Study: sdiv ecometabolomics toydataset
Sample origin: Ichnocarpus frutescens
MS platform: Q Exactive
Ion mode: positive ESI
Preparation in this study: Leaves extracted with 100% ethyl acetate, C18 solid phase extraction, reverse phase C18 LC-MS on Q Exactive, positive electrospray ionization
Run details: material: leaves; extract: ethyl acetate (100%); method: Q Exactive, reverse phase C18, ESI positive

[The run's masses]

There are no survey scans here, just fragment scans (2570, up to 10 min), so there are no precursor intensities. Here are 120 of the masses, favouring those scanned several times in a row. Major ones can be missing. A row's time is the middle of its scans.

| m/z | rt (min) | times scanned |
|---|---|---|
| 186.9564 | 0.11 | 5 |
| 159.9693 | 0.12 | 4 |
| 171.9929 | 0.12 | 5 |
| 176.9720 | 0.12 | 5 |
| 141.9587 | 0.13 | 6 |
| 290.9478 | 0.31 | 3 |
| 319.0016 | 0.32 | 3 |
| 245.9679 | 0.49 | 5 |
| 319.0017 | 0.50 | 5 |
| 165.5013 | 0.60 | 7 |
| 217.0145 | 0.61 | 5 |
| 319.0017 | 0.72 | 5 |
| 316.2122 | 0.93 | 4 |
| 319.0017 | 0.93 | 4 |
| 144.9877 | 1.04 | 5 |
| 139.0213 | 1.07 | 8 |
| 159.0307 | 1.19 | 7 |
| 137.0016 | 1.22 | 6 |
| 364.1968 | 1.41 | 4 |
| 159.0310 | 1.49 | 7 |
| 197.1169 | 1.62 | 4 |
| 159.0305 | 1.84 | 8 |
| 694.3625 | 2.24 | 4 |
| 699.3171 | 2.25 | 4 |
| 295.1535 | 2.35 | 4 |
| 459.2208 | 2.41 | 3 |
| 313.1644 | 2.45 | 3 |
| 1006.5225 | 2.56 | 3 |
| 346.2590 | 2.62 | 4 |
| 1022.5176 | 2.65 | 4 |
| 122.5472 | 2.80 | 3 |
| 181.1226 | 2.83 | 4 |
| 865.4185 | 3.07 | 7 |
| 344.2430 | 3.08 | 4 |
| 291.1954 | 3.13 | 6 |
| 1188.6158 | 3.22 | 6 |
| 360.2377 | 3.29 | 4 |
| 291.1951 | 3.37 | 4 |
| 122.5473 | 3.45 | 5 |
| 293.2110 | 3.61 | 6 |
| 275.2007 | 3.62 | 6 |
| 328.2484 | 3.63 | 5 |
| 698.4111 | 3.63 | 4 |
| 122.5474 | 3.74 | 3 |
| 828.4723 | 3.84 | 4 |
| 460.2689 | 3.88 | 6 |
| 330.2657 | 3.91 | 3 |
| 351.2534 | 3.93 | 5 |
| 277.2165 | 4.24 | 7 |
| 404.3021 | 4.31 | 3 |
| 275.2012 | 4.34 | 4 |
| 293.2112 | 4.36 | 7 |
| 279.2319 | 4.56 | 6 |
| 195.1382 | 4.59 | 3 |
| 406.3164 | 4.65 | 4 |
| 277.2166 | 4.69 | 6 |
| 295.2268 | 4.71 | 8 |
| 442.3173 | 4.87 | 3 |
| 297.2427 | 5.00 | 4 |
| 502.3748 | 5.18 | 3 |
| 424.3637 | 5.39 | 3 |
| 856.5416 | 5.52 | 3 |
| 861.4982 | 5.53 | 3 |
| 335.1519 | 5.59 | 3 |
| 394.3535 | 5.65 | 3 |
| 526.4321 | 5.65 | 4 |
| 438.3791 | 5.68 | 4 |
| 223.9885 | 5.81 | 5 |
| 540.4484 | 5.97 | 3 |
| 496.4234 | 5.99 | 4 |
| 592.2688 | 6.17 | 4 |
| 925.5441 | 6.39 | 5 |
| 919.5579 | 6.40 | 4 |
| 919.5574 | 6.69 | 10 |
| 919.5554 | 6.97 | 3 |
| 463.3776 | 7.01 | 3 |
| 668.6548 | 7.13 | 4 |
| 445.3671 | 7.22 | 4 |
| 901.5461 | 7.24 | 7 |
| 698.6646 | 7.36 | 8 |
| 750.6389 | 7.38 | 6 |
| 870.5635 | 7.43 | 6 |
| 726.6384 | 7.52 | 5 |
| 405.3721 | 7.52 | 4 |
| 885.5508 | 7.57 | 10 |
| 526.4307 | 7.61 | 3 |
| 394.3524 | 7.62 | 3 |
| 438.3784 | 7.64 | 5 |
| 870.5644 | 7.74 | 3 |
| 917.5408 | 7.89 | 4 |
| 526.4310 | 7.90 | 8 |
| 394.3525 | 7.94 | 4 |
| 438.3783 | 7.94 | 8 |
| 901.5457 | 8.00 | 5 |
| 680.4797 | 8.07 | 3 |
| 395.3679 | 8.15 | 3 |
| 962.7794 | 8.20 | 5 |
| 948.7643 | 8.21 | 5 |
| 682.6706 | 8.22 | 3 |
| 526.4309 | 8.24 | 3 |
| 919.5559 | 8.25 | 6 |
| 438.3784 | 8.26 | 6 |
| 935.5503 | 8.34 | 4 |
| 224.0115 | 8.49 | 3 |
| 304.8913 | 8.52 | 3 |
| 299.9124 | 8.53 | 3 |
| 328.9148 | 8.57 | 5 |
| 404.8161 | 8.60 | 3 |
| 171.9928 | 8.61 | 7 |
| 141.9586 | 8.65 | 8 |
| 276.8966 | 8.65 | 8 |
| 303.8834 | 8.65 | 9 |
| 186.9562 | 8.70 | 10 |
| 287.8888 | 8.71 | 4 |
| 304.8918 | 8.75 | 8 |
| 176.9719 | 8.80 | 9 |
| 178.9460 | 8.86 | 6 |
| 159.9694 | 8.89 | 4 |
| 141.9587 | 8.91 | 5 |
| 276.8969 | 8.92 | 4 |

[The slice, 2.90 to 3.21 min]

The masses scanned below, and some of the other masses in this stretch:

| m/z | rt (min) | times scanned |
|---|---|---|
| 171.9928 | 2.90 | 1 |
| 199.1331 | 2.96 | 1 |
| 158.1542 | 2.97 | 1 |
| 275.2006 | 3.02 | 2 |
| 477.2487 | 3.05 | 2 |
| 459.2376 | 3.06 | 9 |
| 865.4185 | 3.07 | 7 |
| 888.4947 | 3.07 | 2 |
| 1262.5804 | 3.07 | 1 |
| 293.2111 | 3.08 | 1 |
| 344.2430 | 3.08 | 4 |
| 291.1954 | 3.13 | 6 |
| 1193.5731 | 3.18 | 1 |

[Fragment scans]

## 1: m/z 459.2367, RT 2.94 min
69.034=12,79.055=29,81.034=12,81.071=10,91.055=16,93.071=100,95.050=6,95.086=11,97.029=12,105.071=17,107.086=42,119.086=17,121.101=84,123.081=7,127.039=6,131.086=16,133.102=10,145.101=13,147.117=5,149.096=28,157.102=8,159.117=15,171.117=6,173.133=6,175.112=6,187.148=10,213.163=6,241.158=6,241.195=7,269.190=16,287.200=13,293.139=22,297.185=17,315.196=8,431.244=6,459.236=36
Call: Composition C26H35O7+; not identified further. (p = 0.96).
Peaks:
- 69.034 C4H5O+
- 79.055 C6H7+
- 81.034 C5H5O+
- 81.071 C6H9+
- 91.055 C7H7+
- 93.071 C7H9+
- 95.050 C6H7O+
- 95.086 C7H11+
- 97.029 C5H5O2+
- 105.071 C8H9+
- 107.086 C8H11+
- 119.086 C9H11+
- 121.101 C9H13+
- 123.081 C8H11O+
- 127.039 C6H7O3+
- 131.086 C10H11+
- 133.102 C10H13+
- 145.101 C11H13+
- 147.117 C11H15+
- 149.096 C10H13O+
- 157.102 C12H13+
- 159.117 C12H15+
- 171.117 C13H15+
- 173.133 C13H17+
- 175.112 C12H15O+
- 187.148 C14H19+
- 213.163 C16H21+
- 241.158 C17H21O+
- 241.195 C18H25+
- 269.190 C19H25O+
- 287.200 C19H27O2+
- 293.139 C16H21O5+
- 297.185 C20H25O2+
- 315.196 C20H27O3+
- 431.244 C25H35O6+ loss of CO
- 459.236 C26H35O7+ precursor

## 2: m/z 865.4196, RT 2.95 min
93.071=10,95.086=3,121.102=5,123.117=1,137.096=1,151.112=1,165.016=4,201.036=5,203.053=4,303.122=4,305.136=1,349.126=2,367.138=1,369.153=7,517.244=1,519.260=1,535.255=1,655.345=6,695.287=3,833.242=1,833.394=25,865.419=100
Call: C42H66NaO17+; most likely C42H66O17 as [M+Na]+. No structure assigned. (p = 0.88).
Peaks:
- 93.071 C7H9+
- 95.086 C7H11+
- 121.102 C9H13+
- 123.117 C9H15+
- 137.096 C9H13O+
- 151.112 C10H15O+
- 165.016 C6H6NaO4+
- 203.053 C6H12NaO6+
- 305.136 C15H22NaO5+
- 369.153 C16H26NaO8+
- 655.345 C35H52NaO10+
- 695.287 C32H48NaO15+
- 833.394 C41H62NaO16+ loss of CH4O
- 865.419 C42H66NaO17+ precursor

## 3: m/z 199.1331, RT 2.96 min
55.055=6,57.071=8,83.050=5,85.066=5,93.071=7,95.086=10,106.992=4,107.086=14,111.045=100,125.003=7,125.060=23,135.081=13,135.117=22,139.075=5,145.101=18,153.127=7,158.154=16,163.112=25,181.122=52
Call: Composition C11H19O3+; not identified further. (p = 1.00).
Peaks:
- 55.055 C4H7+
- 57.071 C4H9+
- 83.050 C5H7O+
- 85.066 C5H9O+
- 93.071 C7H9+
- 95.086 C7H11+
- 107.086 C8H11+ loss of C3H8O3
- 111.045 C6H7O2+ loss of C5H12O
- 125.060 C7H9O2+ loss of C4H10O
- 135.081 C9H11O+
- 135.117 C10H15+ loss of CH2O2 + H2O
- 139.075 C8H11O2+ loss of C3H8O
- 145.101 C11H13+ loss of 3 H2O
- 153.127 C10H17O+ loss of CH2O2
- 163.112 C11H15O+ loss of 2 H2O
- 181.122 C11H17O2+ loss of H2O

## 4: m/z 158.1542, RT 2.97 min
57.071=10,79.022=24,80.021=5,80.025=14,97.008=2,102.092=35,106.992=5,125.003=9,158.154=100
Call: C9H20NO+; most likely C9H19NO as [M+H]+. No structure assigned.

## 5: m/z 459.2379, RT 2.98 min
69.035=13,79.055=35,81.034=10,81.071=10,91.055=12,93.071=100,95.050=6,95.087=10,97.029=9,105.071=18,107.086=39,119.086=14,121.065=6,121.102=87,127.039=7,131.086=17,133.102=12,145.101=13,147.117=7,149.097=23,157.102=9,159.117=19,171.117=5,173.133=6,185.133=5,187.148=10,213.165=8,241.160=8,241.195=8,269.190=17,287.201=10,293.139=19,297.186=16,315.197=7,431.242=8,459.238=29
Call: Composition C26H35O7+; not identified further. (p = 0.96).
Peaks:
- 69.035 C4H5O+
- 79.055 C6H7+
- 81.034 C5H5O+
- 81.071 C6H9+
- 91.055 C7H7+
- 93.071 C7H9+
- 95.050 C6H7O+
- 95.087 C7H11+
- 97.029 C5H5O2+
- 105.071 C8H9+
- 107.086 C8H11+
- 119.086 C9H11+
- 121.065 C8H9O+
- 121.102 C9H13+
- 127.039 C6H7O3+
- 131.086 C10H11+
- 133.102 C10H13+
- 145.101 C11H13+
- 147.117 C11H15+
- 149.097 C10H13O+
- 157.102 C12H13+
- 159.117 C12H15+
- 171.117 C13H15+
- 173.133 C13H17+
- 185.133 C14H17+
- 187.148 C14H19+
- 213.165 C16H21+
- 241.160 C17H21O+
- 241.195 C18H25+
- 269.190 C19H25O+
- 287.201 C19H27O2+
- 293.139 C16H21O5+
- 297.186 C20H25O2+
- 315.197 C20H27O3+
- 431.242 C25H35O6+ loss of CO
- 459.238 C26H35O7+ precursor

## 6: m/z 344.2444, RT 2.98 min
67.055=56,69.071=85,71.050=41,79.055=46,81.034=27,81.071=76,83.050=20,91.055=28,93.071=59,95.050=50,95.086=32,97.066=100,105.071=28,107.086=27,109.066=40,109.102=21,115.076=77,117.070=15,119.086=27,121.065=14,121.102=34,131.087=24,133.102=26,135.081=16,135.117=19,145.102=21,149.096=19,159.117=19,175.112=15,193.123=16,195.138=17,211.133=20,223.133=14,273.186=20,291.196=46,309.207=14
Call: C18H34NO5+; most likely C18H30O5 as [M+NH4]+. No structure assigned. (p = 0.97).
Peaks:
- 67.055 C5H7+
- 69.071 C5H9+
- 71.050 C4H7O+
- 79.055 C6H7+
- 81.034 C5H5O+
- 81.071 C6H9+
- 83.050 C5H7O+
- 91.055 C7H7+
- 93.071 C7H9+
- 95.050 C6H7O+
- 95.086 C7H11+
- 97.066 C6H9O+
- 105.071 C8H9+
- 107.086 C8H11+
- 109.066 C7H9O+
- 109.102 C8H13+
- 115.076 C6H11O2+
- 117.070 C9H9+
- 119.086 C9H11+
- 121.065 C8H9O+
- 121.102 C9H13+
- 131.087 C10H11+
- 133.102 C10H13+
- 135.081 C9H11O+
- 135.117 C10H15+
- 145.102 C11H13+
- 149.096 C10H13O+
- 159.117 C12H15+
- 175.112 C12H15O+
- 195.138 C12H19O2+
- 211.133 C12H19O3+
- 273.186 C18H25O2+
- 291.196 C18H27O3+ loss of 2 H2O + NH3
- 309.207 C18H29O4+ loss of H2O + NH3

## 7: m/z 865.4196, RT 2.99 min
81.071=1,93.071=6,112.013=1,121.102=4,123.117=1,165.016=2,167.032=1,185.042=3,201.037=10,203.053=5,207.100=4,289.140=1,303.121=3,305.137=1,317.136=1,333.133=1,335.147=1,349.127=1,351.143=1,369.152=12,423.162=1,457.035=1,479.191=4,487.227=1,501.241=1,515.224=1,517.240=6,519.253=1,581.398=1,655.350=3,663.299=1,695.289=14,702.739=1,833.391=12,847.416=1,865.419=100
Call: C42H66NaO17+; most likely C42H66O17 as [M+Na]+. No structure assigned. (p = 0.90).
Peaks:
- 81.071 C6H9+
- 93.071 C7H9+
- 121.102 C9H13+
- 123.117 C9H15+
- 165.016 C6H6NaO4+
- 167.032 C6H8NaO4+
- 185.042 C6H10NaO5+
- 201.037 C6H10NaO6+
- 203.053 C6H12NaO6+
- 207.100 C10H16NaO3+
- 289.140 C15H22NaO4+
- 303.121 C15H20NaO5+
- 305.137 C15H22NaO5+
- 317.136 C16H22NaO5+
- 335.147 C16H24NaO6+
- 349.127 C16H22NaO7+
- 369.152 C16H26NaO8+
- 515.224 C26H36NaO9+
- 517.240 C26H38NaO9+
- 581.398 C40H53O3+
- 833.391 C41H62NaO16+ loss of CH4O
- 847.416 C42H64NaO16+ loss of H2O
- 865.419 C42H66NaO17+ precursor

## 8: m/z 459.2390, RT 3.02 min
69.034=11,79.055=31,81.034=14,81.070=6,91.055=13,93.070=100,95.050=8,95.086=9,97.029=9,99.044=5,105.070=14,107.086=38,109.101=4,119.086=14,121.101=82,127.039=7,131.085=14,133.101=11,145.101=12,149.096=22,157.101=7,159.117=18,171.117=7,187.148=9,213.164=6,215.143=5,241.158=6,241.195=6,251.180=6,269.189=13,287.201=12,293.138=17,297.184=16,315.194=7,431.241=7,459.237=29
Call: Composition C26H35O7+; not identified further. (p = 0.96).
Peaks:
- 69.034 C4H5O+
- 79.055 C6H7+
- 81.034 C5H5O+
- 81.070 C6H9+
- 91.055 C7H7+
- 93.070 C7H9+
- 95.050 C6H7O+
- 95.086 C7H11+
- 97.029 C5H5O2+
- 99.044 C5H7O2+
- 105.070 C8H9+
- 107.086 C8H11+
- 109.101 C8H13+
- 119.086 C9H11+
- 121.101 C9H13+
- 127.039 C6H7O3+
- 131.085 C10H11+
- 133.101 C10H13+
- 145.101 C11H13+
- 149.096 C10H13O+
- 157.101 C12H13+
- 159.117 C12H15+
- 171.117 C13H15+
- 187.148 C14H19+
- 213.164 C16H21+
- 215.143 C15H19O+
- 241.158 C17H21O+
- 241.195 C18H25+
- 251.180 C19H23+
- 269.189 C19H25O+
- 287.201 C19H27O2+
- 293.138 C16H21O5+
- 297.184 C20H25O2+
- 459.237 C26H35O7+ precursor

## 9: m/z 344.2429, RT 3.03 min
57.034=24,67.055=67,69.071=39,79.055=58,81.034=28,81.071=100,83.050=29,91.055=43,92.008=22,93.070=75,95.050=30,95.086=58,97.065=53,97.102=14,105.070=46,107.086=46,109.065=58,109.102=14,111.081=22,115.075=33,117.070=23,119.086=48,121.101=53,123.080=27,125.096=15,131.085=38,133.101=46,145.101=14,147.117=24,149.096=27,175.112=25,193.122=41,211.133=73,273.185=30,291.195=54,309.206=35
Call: C18H34NO5+; most likely C18H30O5 as [M+NH4]+. No structure assigned. (p = 0.94).
Peaks:
- 57.034 C3H5O+
- 67.055 C5H7+
- 69.071 C5H9+
- 79.055 C6H7+
- 81.034 C5H5O+
- 81.071 C6H9+
- 83.050 C5H7O+
- 91.055 C7H7+
- 93.070 C7H9+
- 95.050 C6H7O+
- 95.086 C7H11+
- 97.065 C6H9O+
- 97.102 C7H13+
- 105.070 C8H9+
- 107.086 C8H11+
- 109.065 C7H9O+
- 109.102 C8H13+
- 111.081 C7H11O+
- 115.075 C6H11O2+
- 117.070 C9H9+
- 119.086 C9H11+
- 121.101 C9H13+
- 123.080 C8H11O+
- 125.096 C8H13O+
- 131.085 C10H11+
- 133.101 C10H13+
- 145.101 C11H13+
- 147.117 C11H15+
- 149.096 C10H13O+
- 175.112 C12H15O+
- 211.133 C12H19O3+
- 273.185 C18H25O2+
- 291.195 C18H27O3+ loss of 2 H2O + NH3
- 309.206 C18H29O4+ loss of H2O + NH3

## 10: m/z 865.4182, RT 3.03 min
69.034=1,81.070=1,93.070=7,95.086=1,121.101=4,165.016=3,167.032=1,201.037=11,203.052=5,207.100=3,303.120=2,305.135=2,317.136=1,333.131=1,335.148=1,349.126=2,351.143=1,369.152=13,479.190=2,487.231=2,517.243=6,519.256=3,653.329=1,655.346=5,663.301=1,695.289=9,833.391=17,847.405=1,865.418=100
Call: C42H66NaO17+; most likely C42H66O17 as [M+Na]+. No structure assigned. (p = 0.92).
Peaks:
- 69.034 C4H5O+
- 81.070 C6H9+
- 93.070 C7H9+
- 95.086 C7H11+
- 121.101 C9H13+
- 165.016 C6H6NaO4+
- 167.032 C6H8NaO4+
- 201.037 C6H10NaO6+
- 203.052 C6H12NaO6+
- 207.100 C10H16NaO3+
- 303.120 C15H20NaO5+
- 317.136 C16H22NaO5+
- 333.131 C16H22NaO6+
- 349.126 C16H22NaO7+
- 369.152 C16H26NaO8+
- 519.256 C26H40NaO9+
- 653.329 C35H50NaO10+
- 655.346 C35H52NaO10+
- 833.391 C41H62NaO16+ loss of CH4O
- 865.418 C42H66NaO17+ precursor

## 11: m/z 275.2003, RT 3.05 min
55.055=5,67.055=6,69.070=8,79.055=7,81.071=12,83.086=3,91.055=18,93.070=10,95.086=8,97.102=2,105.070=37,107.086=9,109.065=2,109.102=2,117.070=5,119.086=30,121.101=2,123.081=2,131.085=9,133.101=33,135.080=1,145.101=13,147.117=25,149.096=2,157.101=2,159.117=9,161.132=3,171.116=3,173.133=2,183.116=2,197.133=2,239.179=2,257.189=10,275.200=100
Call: Composition C18H27O2+; not identified further. (p = 1.00). Class: Fatty Acyls.
Peaks:
- 55.055 C4H7+
- 67.055 C5H7+
- 69.070 C5H9+
- 79.055 C6H7+
- 81.071 C6H9+
- 83.086 C6H11+
- 91.055 C7H7+
- 93.070 C7H9+
- 95.086 C7H11+
- 97.102 C7H13+
- 105.070 C8H9+
- 107.086 C8H11+
- 109.065 C7H9O+
- 109.102 C8H13+
- 117.070 C9H9+
- 119.086 C9H11+
- 121.101 C9H13+
- 123.081 C8H11O+
- 131.085 C10H11+
- 133.101 C10H13+
- 135.080 C9H11O+
- 145.101 C11H13+
- 147.117 C11H15+
- 149.096 C10H13O+
- 157.101 C12H13+
- 159.117 C12H15+
- 161.132 C12H17+
- 171.116 C13H15+
- 173.133 C13H17+
- 197.133 C15H17+
- 239.179 C18H23+ loss of 2 H2O
- 257.189 C18H25O+ loss of H2O
- 275.200 C18H27O2+ precursor

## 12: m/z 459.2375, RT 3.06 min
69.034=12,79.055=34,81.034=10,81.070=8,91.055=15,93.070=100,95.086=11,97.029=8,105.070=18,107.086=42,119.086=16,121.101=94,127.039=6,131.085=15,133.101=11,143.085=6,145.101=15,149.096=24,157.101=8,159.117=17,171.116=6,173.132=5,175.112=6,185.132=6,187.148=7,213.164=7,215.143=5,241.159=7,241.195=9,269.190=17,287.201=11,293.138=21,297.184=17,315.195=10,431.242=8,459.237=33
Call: Composition C26H35O7+; not identified further. (p = 0.96).
Peaks:
- 69.034 C4H5O+
- 79.055 C6H7+
- 81.034 C5H5O+
- 81.070 C6H9+
- 91.055 C7H7+
- 93.070 C7H9+
- 95.086 C7H11+
- 97.029 C5H5O2+
- 105.070 C8H9+
- 107.086 C8H11+
- 119.086 C9H11+
- 121.101 C9H13+
- 127.039 C6H7O3+
- 131.085 C10H11+
- 133.101 C10H13+
- 143.085 C11H11+
- 145.101 C11H13+
- 149.096 C10H13O+
- 157.101 C12H13+
- 159.117 C12H15+
- 171.116 C13H15+
- 173.132 C13H17+
- 175.112 C12H15O+
- 185.132 C14H17+
- 187.148 C14H19+
- 213.164 C16H21+
- 215.143 C15H19O+
- 241.159 C17H21O+
- 241.195 C18H25+
- 269.190 C19H25O+
- 287.201 C19H27O2+
- 293.138 C16H21O5+
- 297.184 C20H25O2+
- 315.195 C20H27O3+
- 431.242 C25H35O6+ loss of CO
- 459.237 C26H35O7+ precursor

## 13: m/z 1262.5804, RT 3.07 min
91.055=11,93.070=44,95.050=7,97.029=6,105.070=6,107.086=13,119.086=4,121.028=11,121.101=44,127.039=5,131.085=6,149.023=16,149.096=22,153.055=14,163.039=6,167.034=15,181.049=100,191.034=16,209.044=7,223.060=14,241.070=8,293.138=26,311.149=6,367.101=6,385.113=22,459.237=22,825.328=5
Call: Small ions: 131.085 C10H11+, 121.101 C9H13+, 107.086 C8H11+, 105.070 C8H9+, 93.070 C7H9+, 91.055 C7H7+. No formula scored well. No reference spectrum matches.

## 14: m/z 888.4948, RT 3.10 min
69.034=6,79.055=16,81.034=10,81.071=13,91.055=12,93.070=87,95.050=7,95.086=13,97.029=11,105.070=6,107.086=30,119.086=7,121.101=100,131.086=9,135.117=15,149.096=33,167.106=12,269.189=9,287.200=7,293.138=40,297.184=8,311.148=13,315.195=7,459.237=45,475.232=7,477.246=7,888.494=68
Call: Best ion formula, uncertain: C44H74NO17+. (p = 0.67).
Peaks:
- 69.034 C4H5O+
- 79.055 C6H7+
- 81.034 C5H5O+
- 81.071 C6H9+
- 91.055 C7H7+
- 93.070 C7H9+
- 95.050 C6H7O+
- 95.086 C7H11+
- 97.029 C5H5O2+
- 105.070 C8H9+
- 107.086 C8H11+
- 119.086 C9H11+
- 121.101 C9H13+
- 131.086 C10H11+
- 135.117 C10H15+
- 149.096 C10H13O+
- 167.106 C10H15O2+
- 269.189 C19H25O+
- 287.200 C19H27O2+
- 293.138 C16H21O5+
- 297.184 C20H25O2+
- 311.148 C16H23O6+
- 315.195 C20H27O3+
- 459.237 C26H35O7+
- 475.232 C26H35O8+
- 477.246 C33H33O3+
- 888.494 C44H74NO17+ precursor

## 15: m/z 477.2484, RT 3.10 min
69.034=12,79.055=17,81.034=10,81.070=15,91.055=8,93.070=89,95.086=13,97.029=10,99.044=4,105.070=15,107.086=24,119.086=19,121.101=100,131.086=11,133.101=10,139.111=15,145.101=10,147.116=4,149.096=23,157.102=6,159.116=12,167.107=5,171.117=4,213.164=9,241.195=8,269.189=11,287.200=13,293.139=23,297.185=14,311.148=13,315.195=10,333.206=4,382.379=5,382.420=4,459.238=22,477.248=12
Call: Tentatively Cuniloside, CC(C)(O)C1CC=C(C(=O)OCC2OC(OC(=O)C3=CCC(C(C)(C)O)CC3)C(O)C(O)C2O)CC1 or a related isomer (C26H40O10, [M+H-2H2O]+). (p = 0.57).
Peaks:
- 69.034 C4H5O+
- 79.055 C6H7+
- 81.034 C5H5O+
- 81.070 C6H9+
- 91.055 C7H7+
- 93.070 C7H9+
- 95.086 C7H11+
- 97.029 C5H5O2+
- 99.044 C5H7O2+
- 105.070 C8H9+
- 107.086 C8H11+
- 119.086 C9H11+
- 121.101 C9H13+
- 131.086 C10H11+
- 133.101 C10H13+
- 139.111 C9H15O+
- 145.101 C11H13+
- 147.116 C11H15+
- 149.096 C10H13O+
- 157.102 C12H13+
- 159.116 C12H15+
- 167.107 C10H15O2+
- 171.117 C13H15+
- 213.164 C16H21+
- 241.195 C18H25+
- 269.189 C19H25O+
- 287.200 C19H27O2+
- 293.139 C16H21O5+
- 297.185 C20H25O2+
- 311.148 C16H23O6+
- 315.195 C20H27O3+
- 333.206 C20H29O4+
- 459.238 C26H35O7+ loss of H2O
- 477.248 C26H37O8+ precursor

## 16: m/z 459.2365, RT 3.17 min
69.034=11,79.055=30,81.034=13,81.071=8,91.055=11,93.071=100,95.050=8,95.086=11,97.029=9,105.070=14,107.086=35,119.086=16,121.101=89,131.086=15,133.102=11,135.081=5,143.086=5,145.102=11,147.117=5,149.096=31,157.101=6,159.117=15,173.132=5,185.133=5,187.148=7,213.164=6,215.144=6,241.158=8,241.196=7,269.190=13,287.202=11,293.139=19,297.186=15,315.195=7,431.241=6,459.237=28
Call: Composition C26H35O7+; not identified further. (p = 0.96).
Peaks:
- 69.034 C4H5O+
- 79.055 C6H7+
- 81.034 C5H5O+
- 81.071 C6H9+
- 91.055 C7H7+
- 93.071 C7H9+
- 95.050 C6H7O+
- 95.086 C7H11+
- 97.029 C5H5O2+
- 105.070 C8H9+
- 107.086 C8H11+
- 119.086 C9H11+
- 121.101 C9H13+
- 131.086 C10H11+
- 133.102 C10H13+
- 135.081 C9H11O+
- 143.086 C11H11+
- 145.102 C11H13+
- 147.117 C11H15+
- 149.096 C10H13O+
- 157.101 C12H13+
- 159.117 C12H15+
- 173.132 C13H17+
- 185.133 C14H17+
- 187.148 C14H19+
- 213.164 C16H21+
- 215.144 C15H19O+
- 241.158 C17H21O+
- 241.196 C18H25+
- 269.190 C19H25O+
- 287.202 C19H27O2+
- 293.139 C16H21O5+
- 297.186 C20H25O2+
- 315.195 C20H27O3+
- 431.241 C25H35O6+ loss of CO
- 459.237 C26H35O7+ precursor

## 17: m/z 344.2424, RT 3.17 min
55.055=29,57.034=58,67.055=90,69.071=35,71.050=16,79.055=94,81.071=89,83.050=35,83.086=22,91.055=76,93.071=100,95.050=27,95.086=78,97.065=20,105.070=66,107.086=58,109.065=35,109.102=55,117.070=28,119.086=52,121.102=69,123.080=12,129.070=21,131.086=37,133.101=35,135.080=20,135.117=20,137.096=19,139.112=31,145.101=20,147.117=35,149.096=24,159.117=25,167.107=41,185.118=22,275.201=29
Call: C18H34NO5+; most likely C18H30O5 as [M+NH4]+. No structure assigned. (p = 0.97).
Peaks:
- 55.055 C4H7+
- 57.034 C3H5O+
- 67.055 C5H7+
- 69.071 C5H9+
- 71.050 C4H7O+
- 79.055 C6H7+
- 81.071 C6H9+
- 83.050 C5H7O+
- 83.086 C6H11+
- 91.055 C7H7+
- 93.071 C7H9+
- 95.050 C6H7O+
- 95.086 C7H11+
- 97.065 C6H9O+
- 105.070 C8H9+
- 107.086 C8H11+
- 109.065 C7H9O+
- 109.102 C8H13+
- 117.070 C9H9+
- 119.086 C9H11+
- 121.102 C9H13+
- 123.080 C8H11O+
- 129.070 C10H9+
- 131.086 C10H11+
- 133.101 C10H13+
- 135.080 C9H11O+
- 135.117 C10H15+
- 137.096 C9H13O+
- 139.112 C9H15O+
- 145.101 C11H13+
- 147.117 C11H15+
- 149.096 C10H13O+
- 159.117 C12H15+
- 167.107 C10H15O2+
- 185.118 C10H17O3+

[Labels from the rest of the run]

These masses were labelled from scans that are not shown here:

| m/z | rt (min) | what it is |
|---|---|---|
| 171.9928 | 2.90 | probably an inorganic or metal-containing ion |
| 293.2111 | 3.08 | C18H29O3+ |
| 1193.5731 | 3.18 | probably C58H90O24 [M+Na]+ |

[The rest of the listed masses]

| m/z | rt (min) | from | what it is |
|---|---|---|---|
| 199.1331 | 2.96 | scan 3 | C11H19O3+ |
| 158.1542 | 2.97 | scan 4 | probably C9H19NO [M+H]+ |
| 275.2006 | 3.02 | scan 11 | C18H27O2+ |
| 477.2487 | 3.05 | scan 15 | tentatively Cuniloside or an isomer, C26H40O10 [M+H-2H2O]+ |
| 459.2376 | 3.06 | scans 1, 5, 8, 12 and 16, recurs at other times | C26H35O7+ (perhaps background, or a peak's tail) |
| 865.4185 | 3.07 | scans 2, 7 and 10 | probably C42H66O17 [M+Na]+ |
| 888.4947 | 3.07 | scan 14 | tentatively C44H74NO17+ |
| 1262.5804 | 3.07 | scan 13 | no label |
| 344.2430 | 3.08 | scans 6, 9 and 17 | probably C18H30O5 [M+NH4]+ |
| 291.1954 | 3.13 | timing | probably [M+H-2H2O]+ of the molecule that gives 344.2430 (C18H30O5) |

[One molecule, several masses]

- At 3.08 min, 2 masses probably come from one molecule, C18H30O5: 344.2430 [M+NH4]+ and 291.1954 [M+H-2H2O]+.